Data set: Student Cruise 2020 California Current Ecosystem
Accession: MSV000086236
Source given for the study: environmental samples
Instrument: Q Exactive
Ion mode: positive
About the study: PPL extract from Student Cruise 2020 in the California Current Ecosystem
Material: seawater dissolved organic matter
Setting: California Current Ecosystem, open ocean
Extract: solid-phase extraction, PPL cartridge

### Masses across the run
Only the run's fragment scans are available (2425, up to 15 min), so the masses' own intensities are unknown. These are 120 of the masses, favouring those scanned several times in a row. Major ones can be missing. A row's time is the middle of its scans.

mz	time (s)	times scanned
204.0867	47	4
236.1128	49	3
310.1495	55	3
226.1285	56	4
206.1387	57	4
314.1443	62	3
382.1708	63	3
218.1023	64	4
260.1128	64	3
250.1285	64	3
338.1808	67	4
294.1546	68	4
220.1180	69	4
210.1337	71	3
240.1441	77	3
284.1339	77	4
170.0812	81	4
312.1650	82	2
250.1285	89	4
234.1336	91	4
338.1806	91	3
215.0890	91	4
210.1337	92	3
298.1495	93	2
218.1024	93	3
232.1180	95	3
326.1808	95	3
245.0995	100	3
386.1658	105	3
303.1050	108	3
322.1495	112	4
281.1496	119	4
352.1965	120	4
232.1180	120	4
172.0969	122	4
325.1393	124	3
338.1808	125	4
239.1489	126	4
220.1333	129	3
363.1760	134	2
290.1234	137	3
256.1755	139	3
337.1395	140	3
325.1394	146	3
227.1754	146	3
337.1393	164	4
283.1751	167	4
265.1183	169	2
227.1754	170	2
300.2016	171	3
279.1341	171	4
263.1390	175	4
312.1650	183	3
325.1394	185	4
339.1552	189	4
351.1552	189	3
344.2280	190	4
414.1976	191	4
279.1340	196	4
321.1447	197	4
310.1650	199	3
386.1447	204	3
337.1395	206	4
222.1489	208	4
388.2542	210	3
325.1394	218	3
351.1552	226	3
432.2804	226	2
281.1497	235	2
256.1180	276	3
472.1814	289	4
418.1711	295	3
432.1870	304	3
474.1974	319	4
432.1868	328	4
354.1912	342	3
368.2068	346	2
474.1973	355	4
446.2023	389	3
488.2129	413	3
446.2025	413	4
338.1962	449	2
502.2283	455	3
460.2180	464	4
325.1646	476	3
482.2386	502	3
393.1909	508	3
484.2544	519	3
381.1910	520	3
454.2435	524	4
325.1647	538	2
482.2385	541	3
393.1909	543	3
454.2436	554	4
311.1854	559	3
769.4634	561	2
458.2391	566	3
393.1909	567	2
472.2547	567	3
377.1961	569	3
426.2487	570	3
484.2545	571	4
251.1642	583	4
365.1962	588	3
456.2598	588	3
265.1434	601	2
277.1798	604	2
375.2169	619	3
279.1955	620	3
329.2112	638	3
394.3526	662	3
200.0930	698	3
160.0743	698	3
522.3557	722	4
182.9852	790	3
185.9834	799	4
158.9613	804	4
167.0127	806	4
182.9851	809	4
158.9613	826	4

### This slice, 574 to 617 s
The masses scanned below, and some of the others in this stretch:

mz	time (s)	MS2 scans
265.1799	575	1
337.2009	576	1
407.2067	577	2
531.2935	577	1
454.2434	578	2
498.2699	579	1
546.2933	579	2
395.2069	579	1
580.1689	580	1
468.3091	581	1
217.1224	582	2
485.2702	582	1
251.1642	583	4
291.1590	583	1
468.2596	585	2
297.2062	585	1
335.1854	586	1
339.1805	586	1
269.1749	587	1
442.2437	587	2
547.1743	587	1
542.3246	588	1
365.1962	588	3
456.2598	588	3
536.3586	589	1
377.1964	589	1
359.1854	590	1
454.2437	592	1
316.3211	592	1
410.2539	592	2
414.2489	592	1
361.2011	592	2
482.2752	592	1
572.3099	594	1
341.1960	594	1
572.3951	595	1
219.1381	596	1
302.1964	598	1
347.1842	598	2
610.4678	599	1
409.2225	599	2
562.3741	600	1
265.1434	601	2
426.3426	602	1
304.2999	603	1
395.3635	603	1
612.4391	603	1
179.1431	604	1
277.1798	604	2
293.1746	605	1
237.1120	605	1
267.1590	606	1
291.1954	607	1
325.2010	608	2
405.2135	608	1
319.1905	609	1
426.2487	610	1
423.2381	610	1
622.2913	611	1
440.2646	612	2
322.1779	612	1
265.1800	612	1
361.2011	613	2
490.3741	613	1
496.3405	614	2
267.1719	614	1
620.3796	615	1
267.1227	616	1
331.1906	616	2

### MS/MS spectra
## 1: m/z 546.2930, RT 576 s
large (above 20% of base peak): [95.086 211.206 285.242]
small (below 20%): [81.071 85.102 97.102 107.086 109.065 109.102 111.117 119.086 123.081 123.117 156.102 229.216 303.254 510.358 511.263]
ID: Tentatively the lipid SQMG 14:0 (C23H44O11S, [M+NH4]+).
Annotated peaks:
m/z 81.071 C6H9+
m/z 85.102 C6H13+
m/z 95.086 C7H11+
m/z 97.102 C7H13+
m/z 107.086 C8H11+
m/z 109.065 C7H9O+
m/z 109.102 C8H13+
m/z 111.117 C8H15+
m/z 119.086 C9H11+
m/z 123.081 C8H11O+
m/z 123.117 C9H15+
m/z 156.102 C8H14NO2+
m/z 211.206 C14H27O+
m/z 229.216 C14H29O2+
m/z 285.242 C17H33O3+
m/z 303.254 C17H35O4+

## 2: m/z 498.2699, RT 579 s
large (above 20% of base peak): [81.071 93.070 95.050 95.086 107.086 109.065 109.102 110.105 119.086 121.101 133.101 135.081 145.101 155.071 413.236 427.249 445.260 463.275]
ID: Ion formula probably C25H40NO9+.
Annotated peaks:
m/z 81.071 C6H9+
m/z 93.070 C7H9+
m/z 95.050 C6H7O+
m/z 95.086 C7H11+
m/z 107.086 C8H11+
m/z 109.065 C7H9O+
m/z 109.102 C8H13+
m/z 119.086 C9H11+
m/z 121.101 C9H13+
m/z 133.101 C10H13+
m/z 135.081 C9H11O+
m/z 145.101 C11H13+
m/z 155.071 C8H11O3+

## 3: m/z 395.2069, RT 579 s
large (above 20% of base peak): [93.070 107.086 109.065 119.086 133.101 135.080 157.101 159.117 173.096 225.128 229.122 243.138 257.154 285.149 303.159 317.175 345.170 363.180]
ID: C21H31O7+; most likely C21H30O7 as [M+H]+. No structure assigned.
Annotated peaks:
m/z 93.070 C7H9+
m/z 107.086 C8H11+
m/z 109.065 C7H9O+
m/z 119.086 C9H11+
m/z 133.101 C10H13+
m/z 135.080 C9H11O+
m/z 157.101 C12H13+
m/z 159.117 C12H15+
m/z 173.096 C12H13O+
m/z 229.122 C15H17O2+
m/z 243.138 C16H19O2+
m/z 257.154 C17H21O2+
m/z 285.149 C18H21O3+
m/z 303.159 C18H23O4+ loss of C3H8O3
m/z 317.175 C19H25O4+ loss of C2H6O3
m/z 345.170 C20H25O5+
m/z 363.180 C20H27O6+ loss of CH4O

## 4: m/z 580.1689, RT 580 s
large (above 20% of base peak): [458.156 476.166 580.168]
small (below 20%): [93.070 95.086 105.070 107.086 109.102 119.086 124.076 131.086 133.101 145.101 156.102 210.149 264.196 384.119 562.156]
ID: Low-mass fragments fit 156.102 C8H14NO2+, 145.101 C11H13+, 133.101 C10H13+, 131.086 C10H11+, 124.076 C7H10NO+, 119.086 C9H11+, 109.102 C8H13+, 107.086 C8H11+, 105.070 C8H9+, 95.086 C7H11+, 93.070 C7H9+.

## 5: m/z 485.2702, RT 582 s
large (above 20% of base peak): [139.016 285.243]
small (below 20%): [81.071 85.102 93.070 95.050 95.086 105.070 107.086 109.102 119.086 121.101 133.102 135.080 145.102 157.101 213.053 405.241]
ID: Low-mass fragments fit 133.102 C10H13+, 119.086 C9H11+, 109.102 C8H13+, 107.086 C8H11+, 105.070 C8H9+, 95.086 C7H11+, 93.070 C7H9+, 85.102 C6H13+, 81.071 C6H9+.

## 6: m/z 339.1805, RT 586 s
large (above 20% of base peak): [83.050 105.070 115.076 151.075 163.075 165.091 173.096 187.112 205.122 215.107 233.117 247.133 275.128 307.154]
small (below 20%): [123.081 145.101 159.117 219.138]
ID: C18H27O6+; most likely C18H26O6 as [M+H]+. No structure assigned.
Annotated peaks:
m/z 83.050 C5H7O+
m/z 105.070 C8H9+
m/z 115.076 C6H11O2+
m/z 123.081 C8H11O+
m/z 145.101 C11H13+
m/z 151.075 C9H11O2+
m/z 159.117 C12H15+
m/z 163.075 C10H11O2+
m/z 165.091 C10H13O2+
m/z 173.096 C12H13O+
m/z 187.112 C13H15O+
m/z 205.122 C13H17O2+
m/z 219.138 C14H19O2+
m/z 233.117 C14H17O3+
m/z 247.133 C15H19O3+ loss of C3H8O3
m/z 275.128 C16H19O4+
m/z 307.154 C17H23O5+ loss of CH4O

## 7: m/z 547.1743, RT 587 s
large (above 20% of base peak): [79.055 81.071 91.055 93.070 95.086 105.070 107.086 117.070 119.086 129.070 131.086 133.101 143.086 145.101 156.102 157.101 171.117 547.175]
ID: Ranked ion formulas (unconfirmed): C26H31N2O9S+, score 0.30. Low-mass fragments fit 171.117 C13H15+, 157.101 C12H13+, 156.102 C8H14NO2+, 145.101 C11H13+, 143.086 C11H11+, 133.101 C10H13+, 131.086 C10H11+, 129.070 C10H9+, 119.086 C9H11+, 117.070 C9H9+, 107.086 C8H11+, 105.070 C8H9+, 95.086 C7H11+, 93.070 C7H9+, 91.055 C7H7+, 81.071 C6H9+, 79.055 C6H7+. Commonly read as 91.055 (benzyl or tropylium), though other structures fit.

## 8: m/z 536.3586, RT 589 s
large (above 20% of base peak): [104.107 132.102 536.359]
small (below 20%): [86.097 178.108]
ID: Likely LDGCC 20:5, CCC=CCC=CCC=CCC=CCC=CCCCC(=O)OCC(O)COC(OCC[N+](C)(C)C)C(=O)[O-] or a close isomer (C30H49NO7, [M+H]+).
Annotated peaks:
m/z 86.097 C5H12N+
m/z 104.107 C5H14NO+
m/z 132.102 C6H14NO2+
m/z 178.108 C7H16NO4+
m/z 536.359 precursor
Chance of each structure for C30H49NO7 [M+H]+:
24% LDGCC 20:5, CCC=CCC=CCC=CCC=CCC=CCCCC(=O)OCC(O)COC(OCC[N+](C)(C)C)C(=O)[O-]
76% none of these

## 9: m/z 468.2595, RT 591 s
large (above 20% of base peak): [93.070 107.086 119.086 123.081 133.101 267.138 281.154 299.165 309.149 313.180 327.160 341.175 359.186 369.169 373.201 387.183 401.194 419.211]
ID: C24H38NO8+; most likely C24H34O8 as [M+NH4]+. No structure assigned.
Annotated peaks:
m/z 93.070 C7H9+
m/z 107.086 C8H11+
m/z 119.086 C9H11+
m/z 123.081 C8H11O+
m/z 133.101 C10H13+
m/z 341.175 C21H25O4+
m/z 359.186 C21H27O5+
m/z 369.169 C22H25O5+
m/z 373.201 C22H29O5+

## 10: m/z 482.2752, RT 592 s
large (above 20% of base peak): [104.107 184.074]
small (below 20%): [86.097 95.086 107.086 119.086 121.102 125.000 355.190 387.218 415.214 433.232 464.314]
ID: Low-mass fragments fit 104.107 C5H14NO+, 86.097 C5H12N+. Commonly read as 104.107 (choline), though other structures fit.

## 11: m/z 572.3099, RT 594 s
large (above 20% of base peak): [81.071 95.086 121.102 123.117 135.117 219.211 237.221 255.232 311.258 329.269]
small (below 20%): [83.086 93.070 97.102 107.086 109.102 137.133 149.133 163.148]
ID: Likely the lipid SQMG 16:1 (C25H46O11S, [M+NH4]+).
Annotated peaks:
m/z 81.071 C6H9+
m/z 83.086 C6H11+
m/z 93.070 C7H9+
m/z 95.086 C7H11+
m/z 97.102 C7H13+
m/z 107.086 C8H11+
m/z 109.102 C8H13+
m/z 121.102 C9H13+
m/z 123.117 C9H15+
m/z 135.117 C10H15+
m/z 137.133 C10H17+
m/z 149.133 C11H17+
m/z 163.148 C12H19+
m/z 219.211 C16H27+
m/z 237.221 C16H29O+
m/z 255.232 C16H31O2+
m/z 311.258 C19H35O3+
m/z 329.269 C19H37O4+

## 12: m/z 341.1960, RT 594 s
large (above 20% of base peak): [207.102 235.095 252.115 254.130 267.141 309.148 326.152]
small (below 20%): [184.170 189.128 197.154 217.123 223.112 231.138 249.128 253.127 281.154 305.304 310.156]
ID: Ion formula probably C18H29O6+. This scan alone may not settle the call.

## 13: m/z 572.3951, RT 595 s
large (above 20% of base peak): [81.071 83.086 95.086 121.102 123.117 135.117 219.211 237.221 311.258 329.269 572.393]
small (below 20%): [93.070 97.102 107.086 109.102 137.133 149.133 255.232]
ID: Ion formula probably C34H54NO6+. This scan alone may not settle the call.
Annotated peaks:
m/z 81.071 C6H9+
m/z 83.086 C6H11+
m/z 93.070 C7H9+
m/z 95.086 C7H11+
m/z 97.102 C7H13+
m/z 107.086 C8H11+
m/z 109.102 C8H13+
m/z 121.102 C9H13+
m/z 123.117 C9H15+
m/z 135.117 C10H15+
m/z 137.133 C10H17+
m/z 149.133 C11H17+
m/z 219.211 C16H27+
m/z 237.221 C16H29O+
m/z 255.232 C16H31O2+
m/z 311.258 C19H35O3+
m/z 329.269 C19H37O4+
m/z 572.393 precursor

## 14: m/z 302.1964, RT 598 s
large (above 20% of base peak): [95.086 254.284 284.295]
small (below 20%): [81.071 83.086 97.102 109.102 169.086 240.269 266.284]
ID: Ion formula probably C15H28NO5+. Much of the strong signal is not assigned to this ion.

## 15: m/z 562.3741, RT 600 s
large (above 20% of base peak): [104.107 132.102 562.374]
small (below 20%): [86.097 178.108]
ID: [M+H]+ of C32H51NO7; a weak lead is LDGCC 22:6, CCC=CCC=CCC=CCC=CCC=CCC=CCCC(=O)OCC(O)COC(OCC[N+](C)(C)C)C(=O)[O-] or something close to it.
Annotated peaks:
m/z 86.097 C5H12N+
m/z 104.107 C5H14NO+
m/z 132.102 C6H14NO2+
m/z 178.108 C7H16NO4+
m/z 562.374 precursor

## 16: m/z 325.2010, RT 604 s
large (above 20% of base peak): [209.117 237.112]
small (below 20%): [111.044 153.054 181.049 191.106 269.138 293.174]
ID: C18H29O5+; most likely C18H28O5 as [M+H]+. No structure assigned.
Annotated peaks:
m/z 111.044 C6H7O2+
m/z 153.054 C8H9O3+
m/z 181.049 C9H9O4+
m/z 191.106 C12H15O2+
m/z 209.117 C12H17O3+
m/z 237.112 C13H17O4+ loss of C5H12O
m/z 293.174 C17H25O4+ loss of CH4O

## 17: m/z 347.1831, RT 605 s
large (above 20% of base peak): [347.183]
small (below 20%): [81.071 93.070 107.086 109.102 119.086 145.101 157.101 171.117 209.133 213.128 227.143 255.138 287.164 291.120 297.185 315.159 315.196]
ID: C18H28NaO5+; most likely C18H28O5 as [M+Na]+. No structure assigned.
Annotated peaks:
m/z 81.071 C6H9+
m/z 93.070 C7H9+
m/z 107.086 C8H11+
m/z 109.102 C8H13+
m/z 119.086 C9H11+
m/z 145.101 C11H13+
m/z 157.101 C12H13+
m/z 171.117 C13H15+
m/z 209.133 C16H17+
m/z 213.128 C15H17O+
m/z 227.143 C16H19O+
m/z 255.138 C17H19O2+
m/z 287.164 C18H23O3+
m/z 291.120 C14H20NaO5+ loss of C4H8
m/z 347.183 precursor

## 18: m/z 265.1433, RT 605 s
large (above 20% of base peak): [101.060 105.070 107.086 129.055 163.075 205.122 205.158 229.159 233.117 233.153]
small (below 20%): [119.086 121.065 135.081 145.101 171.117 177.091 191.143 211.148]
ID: Ranked ion formulas (unconfirmed): C15H21O4+, score 0.70. Under C15H21O4+: fragments: 233.117 C14H17O3+, 205.122 C13H17O2+, 191.143 C13H19O+, 177.091 C11H13O2+, 171.117 C13H15+, 163.075 C10H11O2+, 145.101 C11H13+, 135.081 C9H11O+, 129.055 C6H9O3+, 121.065 C8H9O+, 119.086 C9H11+, 107.086 C8H11+, 105.070 C8H9+, 101.060 C5H9O2+. Precursor loses CH4O to 233.117, C2H4O2 to 205.122, C2H2O3 to 191.143, C6H10O4 to 119.086.

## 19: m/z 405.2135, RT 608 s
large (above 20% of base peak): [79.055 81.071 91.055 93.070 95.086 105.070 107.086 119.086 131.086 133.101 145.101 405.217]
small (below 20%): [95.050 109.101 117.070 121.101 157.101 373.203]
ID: Ranked ion formulas (unconfirmed): C20H29N4O5+, score 0.24; C19H33O9+, score 0.18. Low-mass fragments fit 157.101 C12H13+, 145.101 C11H13+, 133.101 C10H13+, 131.086 C10H11+, 121.101 C9H13+, 119.086 C9H11+, 117.070 C9H9+, 109.101 C8H13+, 107.086 C8H11+, 105.070 C8H9+, 95.086 C7H11+, 95.050 C6H7O+, 93.070 C7H9+, 91.055 C7H7+, 81.071 C6H9+, 79.055 C6H7+. Commonly read as 91.055 (benzyl or tropylium), though other structures fit.

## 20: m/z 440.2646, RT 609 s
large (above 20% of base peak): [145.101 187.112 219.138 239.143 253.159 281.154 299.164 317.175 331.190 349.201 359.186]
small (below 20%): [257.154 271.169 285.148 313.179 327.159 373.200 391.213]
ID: C23H38NO7+; most likely C23H34O7 as [M+NH4]+. No structure assigned.
Annotated peaks:
m/z 145.101 C11H13+
m/z 187.112 C13H15O+
m/z 219.138 C14H19O2+
m/z 239.143 C17H19O+
m/z 313.179 C20H25O3+
m/z 327.159 C20H23O4+
m/z 331.190 C20H27O4+
m/z 349.201 C20H29O5+ loss of C3H9NO2
m/z 359.186 C21H27O5+
m/z 373.200 C22H29O5+
m/z 391.213 C22H31O6+

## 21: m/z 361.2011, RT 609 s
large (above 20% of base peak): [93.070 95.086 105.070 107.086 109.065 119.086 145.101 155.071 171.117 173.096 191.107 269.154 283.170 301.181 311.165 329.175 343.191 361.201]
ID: Ion formula C21H29O5+; adduct and structure open.
Annotated peaks:
m/z 93.070 C7H9+
m/z 95.086 C7H11+
m/z 105.070 C8H9+
m/z 107.086 C8H11+
m/z 109.065 C7H9O+
m/z 119.086 C9H11+
m/z 145.101 C11H13+
m/z 155.071 C8H11O3+
m/z 171.117 C13H15+
m/z 173.096 C12H13O+
m/z 191.107 C12H15O2+
m/z 269.154 C18H21O2+ loss of C3H8O3
m/z 283.170 C19H23O2+ loss of C2H6O3
m/z 301.181 C19H25O3+ loss of C2H4O2
m/z 311.165 C20H23O3+
m/z 329.175 C20H25O4+ loss of CH4O
m/z 343.191 C21H27O4+ loss of H2O
m/z 361.201 precursor

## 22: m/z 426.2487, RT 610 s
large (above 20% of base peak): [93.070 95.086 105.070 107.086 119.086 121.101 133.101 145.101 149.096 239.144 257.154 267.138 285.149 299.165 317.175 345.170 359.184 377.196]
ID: C22H36NO7+; most likely C22H32O7 as [M+NH4]+. No structure assigned.
Annotated peaks:
m/z 93.070 C7H9+
m/z 95.086 C7H11+
m/z 105.070 C8H9+
m/z 107.086 C8H11+
m/z 119.086 C9H11+
m/z 121.101 C9H13+
m/z 133.101 C10H13+
m/z 145.101 C11H13+
m/z 149.096 C10H13O+
m/z 299.165 C19H23O3+
m/z 317.175 C19H25O4+
m/z 345.170 C20H25O5+
m/z 377.196 C21H29O6+

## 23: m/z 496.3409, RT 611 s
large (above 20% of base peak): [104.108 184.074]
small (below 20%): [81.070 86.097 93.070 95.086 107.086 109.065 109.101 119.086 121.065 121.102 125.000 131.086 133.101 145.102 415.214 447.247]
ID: Fragments are those of a lysophosphatidylcholine. Mass fits LPC 16:0, C24H50NO7P, as [M+H]+.
Annotated peaks:
m/z 81.070 C6H9+
m/z 86.097 C5H12N+
m/z 93.070 C7H9+
m/z 95.086 C7H11+
m/z 104.108 C5H14NO+
m/z 107.086 C8H11+
m/z 109.065 C7H9O+
m/z 109.101 C8H13+
m/z 119.086 C9H11+
m/z 121.065 C8H9O+
m/z 121.102 C9H13+
m/z 125.000 C2H6O4P+
m/z 131.086 C10H11+
m/z 133.101 C10H13+
m/z 145.102 C11H13+
m/z 184.074 C5H15NO4P+

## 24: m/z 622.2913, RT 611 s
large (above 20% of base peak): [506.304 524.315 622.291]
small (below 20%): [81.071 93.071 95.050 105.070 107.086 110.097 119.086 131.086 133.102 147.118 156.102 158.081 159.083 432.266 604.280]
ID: Ranked ion formulas (unconfirmed): C33H46NNaO7P+, score 0.14. Precursor loses H3PO4 to 524.315. Low-mass fragments fit 158.081 C7H12NO3+, 156.102 C8H14NO2+, 147.118 C11H15+, 133.102 C10H13+, 131.086 C10H11+, 119.086 C9H11+, 110.097 C7H12N+, 107.086 C8H11+, 105.070 C8H9+, 95.050 C6H7O+, 93.071 C7H9+, 81.071 C6H9+.

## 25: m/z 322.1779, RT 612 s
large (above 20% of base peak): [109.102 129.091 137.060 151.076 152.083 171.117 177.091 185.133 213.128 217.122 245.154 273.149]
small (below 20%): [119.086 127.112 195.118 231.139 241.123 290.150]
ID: Low-mass fragments fit 171.117 C13H15+, 129.091 C7H13O2+, 127.112 C8H15O+, 119.086 C9H11+, 109.102 C8H13+.

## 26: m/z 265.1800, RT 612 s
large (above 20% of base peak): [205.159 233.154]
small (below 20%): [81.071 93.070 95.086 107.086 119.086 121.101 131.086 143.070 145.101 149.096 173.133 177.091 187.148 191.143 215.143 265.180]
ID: Ion formula C16H25O3+; adduct and structure open.
Annotated peaks:
m/z 81.071 C6H9+
m/z 93.070 C7H9+
m/z 95.086 C7H11+
m/z 107.086 C8H11+
m/z 119.086 C9H11+
m/z 121.101 C9H13+
m/z 131.086 C10H11+
m/z 143.070 C7H11O3+
m/z 145.101 C11H13+
m/z 149.096 C10H13O+
m/z 173.133 C13H17+ loss of C3H8O3
m/z 177.091 C11H13O2+ loss of C5H12O
m/z 187.148 C14H19+ loss of C2H6O3
m/z 191.143 C13H19O+ loss of C3H6O2
m/z 205.159 C14H21O+ loss of C2H4O2
m/z 215.143 C15H19O+
m/z 233.154 C15H21O2+ loss of CH4O
m/z 265.180 precursor

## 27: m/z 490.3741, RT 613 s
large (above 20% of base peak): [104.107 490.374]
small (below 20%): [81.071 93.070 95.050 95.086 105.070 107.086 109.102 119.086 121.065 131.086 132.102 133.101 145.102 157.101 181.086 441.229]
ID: [M+H]+ of C26H51NO7; a weak lead is LDGCC 16:0, CCCCCCCCCCCCCCCC(=O)OCC(O)COC(OCC[N+](C)(C)C)C(=O)[O-] or something close to it.
Annotated peaks:
m/z 81.071 C6H9+
m/z 93.070 C7H9+
m/z 95.050 C6H7O+
m/z 95.086 C7H11+
m/z 104.107 C5H14NO+
m/z 105.070 C8H9+
m/z 107.086 C8H11+
m/z 109.102 C8H13+
m/z 119.086 C9H11+
m/z 121.065 C8H9O+
m/z 131.086 C10H11+
m/z 132.102 C6H14NO2+
m/z 133.101 C10H13+
m/z 145.102 C11H13+
m/z 157.101 C12H13+
m/z 181.086 C10H13O3+
m/z 490.374 precursor

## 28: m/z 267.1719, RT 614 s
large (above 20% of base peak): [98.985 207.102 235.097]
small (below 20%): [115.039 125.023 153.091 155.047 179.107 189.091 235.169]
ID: [M+H]+ of C12H27O4P; best candidate, uncertain: Tributyl phosphate, CCCCOP(=O)(OCCCC)OCCCC. Much of the strong signal is not assigned to this ion.

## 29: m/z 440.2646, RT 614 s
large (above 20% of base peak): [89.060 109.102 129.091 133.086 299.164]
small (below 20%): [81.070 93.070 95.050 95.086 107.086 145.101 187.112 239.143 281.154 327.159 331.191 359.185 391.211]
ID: Ion formula probably C23H38NO7+.
Annotated peaks:
m/z 81.070 C6H9+
m/z 89.060 C4H9O2+
m/z 93.070 C7H9+
m/z 95.050 C6H7O+
m/z 95.086 C7H11+
m/z 107.086 C8H11+
m/z 109.102 C8H13+
m/z 129.091 C7H13O2+
m/z 133.086 C6H13O3+
m/z 145.101 C11H13+
m/z 187.112 C13H15O+
m/z 239.143 C17H19O+
m/z 327.159 C20H23O4+
m/z 331.191 C20H27O4+
m/z 359.185 C21H27O5+
m/z 391.211 C22H31O6+

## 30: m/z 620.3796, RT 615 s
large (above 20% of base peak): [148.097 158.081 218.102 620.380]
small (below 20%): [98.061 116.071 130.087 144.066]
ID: Ranked ion formulas (unconfirmed): C34H54NO9+, score 0.77. Under C34H54NO9+: assigned product ions: 218.102 C9H16NO5+, 158.081 C7H12NO3+.

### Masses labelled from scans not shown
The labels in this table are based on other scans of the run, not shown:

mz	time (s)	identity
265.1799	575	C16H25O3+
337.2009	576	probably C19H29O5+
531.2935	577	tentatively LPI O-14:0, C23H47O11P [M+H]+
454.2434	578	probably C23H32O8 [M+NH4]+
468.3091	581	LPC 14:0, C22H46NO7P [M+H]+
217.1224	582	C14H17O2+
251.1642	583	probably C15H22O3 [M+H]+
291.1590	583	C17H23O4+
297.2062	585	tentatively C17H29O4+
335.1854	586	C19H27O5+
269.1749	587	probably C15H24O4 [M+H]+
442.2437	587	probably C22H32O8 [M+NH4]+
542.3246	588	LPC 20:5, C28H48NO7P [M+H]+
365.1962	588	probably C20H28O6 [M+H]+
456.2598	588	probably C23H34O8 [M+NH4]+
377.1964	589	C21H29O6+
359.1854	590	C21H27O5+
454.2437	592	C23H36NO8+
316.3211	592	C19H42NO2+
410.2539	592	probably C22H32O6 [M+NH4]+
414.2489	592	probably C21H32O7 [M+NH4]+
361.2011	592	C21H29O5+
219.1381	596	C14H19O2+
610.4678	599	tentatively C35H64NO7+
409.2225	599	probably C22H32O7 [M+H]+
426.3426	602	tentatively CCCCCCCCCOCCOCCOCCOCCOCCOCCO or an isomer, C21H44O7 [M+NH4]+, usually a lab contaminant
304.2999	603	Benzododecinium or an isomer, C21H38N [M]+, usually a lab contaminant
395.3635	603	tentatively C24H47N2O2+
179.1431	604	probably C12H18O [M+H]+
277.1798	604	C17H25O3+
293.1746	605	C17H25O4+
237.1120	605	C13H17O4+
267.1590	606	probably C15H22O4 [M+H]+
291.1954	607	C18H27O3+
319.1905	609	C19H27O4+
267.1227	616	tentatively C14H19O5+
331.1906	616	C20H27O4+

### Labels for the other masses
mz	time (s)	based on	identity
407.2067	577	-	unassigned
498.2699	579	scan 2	tentatively C25H40NO9+
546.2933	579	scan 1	tentatively SQMG 14:0, C23H44O11S [M+NH4]+
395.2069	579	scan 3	probably C21H30O7 [M+H]+
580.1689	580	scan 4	unassigned
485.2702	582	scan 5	unassigned
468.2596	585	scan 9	probably C24H34O8 [M+NH4]+
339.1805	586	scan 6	probably C18H26O6 [M+H]+
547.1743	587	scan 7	unassigned
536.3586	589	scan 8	likely LDGCC 20:5 or an isomer, C30H49NO7 [M+H]+
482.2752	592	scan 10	unassigned
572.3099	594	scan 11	likely SQMG 16:1, C25H46O11S [M+NH4]+
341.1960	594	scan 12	tentatively C18H29O6+
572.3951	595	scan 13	tentatively C34H54NO6+
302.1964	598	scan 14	tentatively C15H28NO5+ (the spectrum may be mixed)
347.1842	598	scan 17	probably C18H28O5 [M+Na]+
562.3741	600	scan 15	tentatively LDGCC 22:6 or an isomer, C32H51NO7 [M+H]+
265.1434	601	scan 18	unassigned
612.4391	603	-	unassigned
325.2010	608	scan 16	probably C18H28O5 [M+H]+
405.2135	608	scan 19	unassigned
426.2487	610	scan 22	probably C22H32O7 [M+NH4]+
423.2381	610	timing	probably [M+H]+ of the molecule that gives 440.2646 (C23H34O7)
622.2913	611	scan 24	unassigned
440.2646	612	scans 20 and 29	probably C23H34O7 [M+NH4]+
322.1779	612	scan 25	unassigned
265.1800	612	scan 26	C16H25O3+
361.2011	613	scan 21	C21H29O5+
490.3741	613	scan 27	tentatively LDGCC 16:0 or an isomer, C26H51NO7 [M+H]+
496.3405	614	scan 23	LPC 16:0, C24H50NO7P [M+H]+
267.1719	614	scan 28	tentatively Tributyl phosphate, C12H27O4P [M+H]+ (the spectrum may be mixed), usually a lab contaminant
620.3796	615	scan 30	unassigned

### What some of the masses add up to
- At 612 s, 2 masses probably come from one molecule, C23H34O7: 440.2646 [M+NH4]+ and 423.2381 [M+H]+.